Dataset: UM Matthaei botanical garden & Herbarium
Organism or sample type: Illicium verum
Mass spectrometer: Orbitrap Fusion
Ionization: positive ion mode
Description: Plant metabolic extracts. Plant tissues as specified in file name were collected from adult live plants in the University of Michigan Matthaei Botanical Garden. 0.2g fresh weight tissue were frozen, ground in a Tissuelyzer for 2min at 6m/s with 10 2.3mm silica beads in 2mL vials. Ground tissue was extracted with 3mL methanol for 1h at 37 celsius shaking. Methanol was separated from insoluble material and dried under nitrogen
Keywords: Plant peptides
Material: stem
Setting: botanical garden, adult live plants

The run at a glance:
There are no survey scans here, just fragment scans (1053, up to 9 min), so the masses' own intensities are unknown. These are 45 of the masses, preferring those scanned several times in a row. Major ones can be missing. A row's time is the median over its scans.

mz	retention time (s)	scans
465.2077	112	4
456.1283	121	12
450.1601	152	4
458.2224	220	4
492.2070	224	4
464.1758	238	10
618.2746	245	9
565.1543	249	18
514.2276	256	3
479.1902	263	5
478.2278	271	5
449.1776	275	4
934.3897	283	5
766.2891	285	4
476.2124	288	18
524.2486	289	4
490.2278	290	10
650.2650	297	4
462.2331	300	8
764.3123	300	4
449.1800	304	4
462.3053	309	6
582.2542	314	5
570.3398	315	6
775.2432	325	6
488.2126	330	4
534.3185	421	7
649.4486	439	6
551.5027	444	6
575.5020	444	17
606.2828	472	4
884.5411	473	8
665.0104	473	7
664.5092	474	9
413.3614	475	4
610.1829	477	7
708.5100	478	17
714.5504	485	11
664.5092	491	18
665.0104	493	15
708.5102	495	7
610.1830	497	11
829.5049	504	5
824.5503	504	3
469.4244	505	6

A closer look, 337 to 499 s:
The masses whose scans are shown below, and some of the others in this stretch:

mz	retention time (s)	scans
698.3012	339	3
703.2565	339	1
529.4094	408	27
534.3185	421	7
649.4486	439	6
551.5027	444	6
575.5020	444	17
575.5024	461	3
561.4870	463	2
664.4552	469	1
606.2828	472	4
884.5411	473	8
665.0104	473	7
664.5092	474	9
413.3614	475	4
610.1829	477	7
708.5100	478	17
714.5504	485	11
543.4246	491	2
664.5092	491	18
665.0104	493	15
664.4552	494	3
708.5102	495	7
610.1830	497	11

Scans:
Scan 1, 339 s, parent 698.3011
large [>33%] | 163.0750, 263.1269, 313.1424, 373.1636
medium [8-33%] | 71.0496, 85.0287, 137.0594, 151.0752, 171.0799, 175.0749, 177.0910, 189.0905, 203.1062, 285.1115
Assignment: Ion C33H48NO15+, likely [M+NH4]+ of C33H44O15; structure open. Confidence 0.99.
Annotated peaks: 373.1636: C21H25O6+; 313.1424: C19H21O4+; 285.1115: C17H17O4+; 263.1269: C15H19O4+; 203.1062: C13H15O2+; 189.0905: C12H13O2+; 177.0910: C11H13O2+; 175.0749: C11H11O2+; 171.0799: C12H11O+; 163.0750: C10H11O2+; 151.0752: C9H11O2+; 137.0594: C8H9O2+; 85.0287: C4H5O2+; 71.0496: C4H7O+

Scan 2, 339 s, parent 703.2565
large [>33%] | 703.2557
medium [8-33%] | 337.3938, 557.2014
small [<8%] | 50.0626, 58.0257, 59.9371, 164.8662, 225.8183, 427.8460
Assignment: Elutes with scan 1, and together they fit one molecule, C33H44O15, as [M+NH4]+ there and [M+Na]+ here. That would make the ion C33H44NaO15+.

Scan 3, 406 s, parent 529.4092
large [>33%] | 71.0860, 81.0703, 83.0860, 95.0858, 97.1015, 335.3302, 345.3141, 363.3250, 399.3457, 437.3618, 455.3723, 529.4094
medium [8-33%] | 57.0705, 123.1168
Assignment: Tentative composition C30H57O7+. Confidence 0.77.
Annotated peaks: 529.4094: C30H57O7+ precursor; 455.3723: C27H51O5+ (C3H6O2 lost); 437.3618: C27H49O4+ (C3H8O3 lost); 399.3457: C24H47O4+; 363.3250: C24H43O2+; 335.3302: C23H43O+; 123.1168: C9H15+; 97.1015: C7H13+; 95.0858: C7H11+; 83.0860: C6H11+; 81.0703: C6H9+; 71.0860: C5H11+; 57.0705: C4H9+

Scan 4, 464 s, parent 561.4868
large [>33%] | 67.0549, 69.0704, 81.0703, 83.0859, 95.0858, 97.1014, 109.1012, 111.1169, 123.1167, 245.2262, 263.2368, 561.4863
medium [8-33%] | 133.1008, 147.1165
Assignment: Composition C36H65O4+; not identified further. Confidence 1.00.
Annotated peaks: 561.4863: C36H65O4+ precursor; 263.2368: C18H31O+; 245.2262: C18H29+; 147.1165: C11H15+; 133.1008: C10H13+; 123.1167: C9H15+; 111.1169: C8H15+; 109.1012: C8H13+; 97.1014: C7H13+; 95.0858: C7H11+; 83.0859: C6H11+; 81.0703: C6H9+; 69.0704: C5H9+; 67.0549: C5H7+

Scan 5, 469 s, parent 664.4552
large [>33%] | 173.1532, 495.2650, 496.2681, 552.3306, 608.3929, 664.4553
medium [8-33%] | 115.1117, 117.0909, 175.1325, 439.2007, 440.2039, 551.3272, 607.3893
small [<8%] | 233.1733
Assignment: Composition C42H64O4P+; not identified further. The selected precursor is its M+1 isotope peak.

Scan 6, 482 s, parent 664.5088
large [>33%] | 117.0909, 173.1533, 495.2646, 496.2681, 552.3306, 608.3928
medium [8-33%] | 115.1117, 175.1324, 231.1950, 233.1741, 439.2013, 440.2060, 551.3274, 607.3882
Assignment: By mass alone: 173.1533 C10H21O2+, 117.0909 C6H13O2+, 115.1117 C7H15O+.

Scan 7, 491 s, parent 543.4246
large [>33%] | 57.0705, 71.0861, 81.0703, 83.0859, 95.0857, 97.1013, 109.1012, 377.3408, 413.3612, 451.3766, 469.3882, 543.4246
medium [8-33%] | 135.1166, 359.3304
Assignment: C31H59O7+ fits the precursor's mass; [M+H]+ of C31H58O7. Structure not assigned.
Annotated peaks: 543.4246: C31H59O7+ precursor; 469.3882: C28H53O5+ (C3H6O2 lost); 451.3766: C28H51O4+ (C3H8O3 lost); 413.3612: C25H49O4+; 377.3408: C25H45O2+; 135.1166: C10H15+; 109.1012: C8H13+; 97.1013: C7H13+; 95.0857: C7H11+; 83.0859: C6H11+; 81.0703: C6H9+; 71.0861: C5H11+; 57.0705: C4H9+

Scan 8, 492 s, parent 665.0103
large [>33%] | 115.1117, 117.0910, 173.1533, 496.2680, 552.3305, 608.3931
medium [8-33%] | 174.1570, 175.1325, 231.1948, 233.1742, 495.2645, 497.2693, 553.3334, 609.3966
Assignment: By mass alone: 173.1533 C10H21O2+, 117.0910 C6H13O2+, 115.1117 C7H15O+.

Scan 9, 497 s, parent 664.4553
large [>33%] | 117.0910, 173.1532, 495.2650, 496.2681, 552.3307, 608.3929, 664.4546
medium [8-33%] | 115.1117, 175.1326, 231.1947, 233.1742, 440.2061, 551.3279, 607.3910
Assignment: Composition C42H64O4P+; not identified further. The selected precursor is its M+1 isotope peak.

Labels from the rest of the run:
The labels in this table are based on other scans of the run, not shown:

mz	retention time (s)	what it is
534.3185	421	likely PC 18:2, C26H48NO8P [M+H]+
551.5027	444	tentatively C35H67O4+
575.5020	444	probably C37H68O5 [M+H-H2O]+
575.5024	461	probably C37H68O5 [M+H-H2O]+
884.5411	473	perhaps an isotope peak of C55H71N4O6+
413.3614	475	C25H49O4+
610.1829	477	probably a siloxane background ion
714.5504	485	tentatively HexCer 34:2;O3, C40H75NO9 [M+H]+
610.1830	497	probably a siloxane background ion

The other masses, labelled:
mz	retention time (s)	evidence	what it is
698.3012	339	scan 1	probably C33H44O15 [M+NH4]+
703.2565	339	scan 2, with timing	probably [M+Na]+ of the molecule that gives 698.3012 (C33H44O15)
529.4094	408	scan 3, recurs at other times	tentatively C30H57O7+ (perhaps background, or a peak's tail)
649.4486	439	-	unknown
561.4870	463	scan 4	C36H65O4+
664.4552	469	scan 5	perhaps an isotope peak of C42H64O4P+
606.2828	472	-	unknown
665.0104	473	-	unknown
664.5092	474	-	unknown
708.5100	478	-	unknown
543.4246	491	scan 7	probably C31H58O7 [M+H]+
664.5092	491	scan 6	unknown
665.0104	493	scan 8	unknown
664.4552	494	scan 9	perhaps an isotope peak of C42H64O4P+
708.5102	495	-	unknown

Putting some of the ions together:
- At 339 s, 2 masses probably come from one molecule, C33H44O15: 698.3012 [M+NH4]+ and 703.2565 [M+Na]+.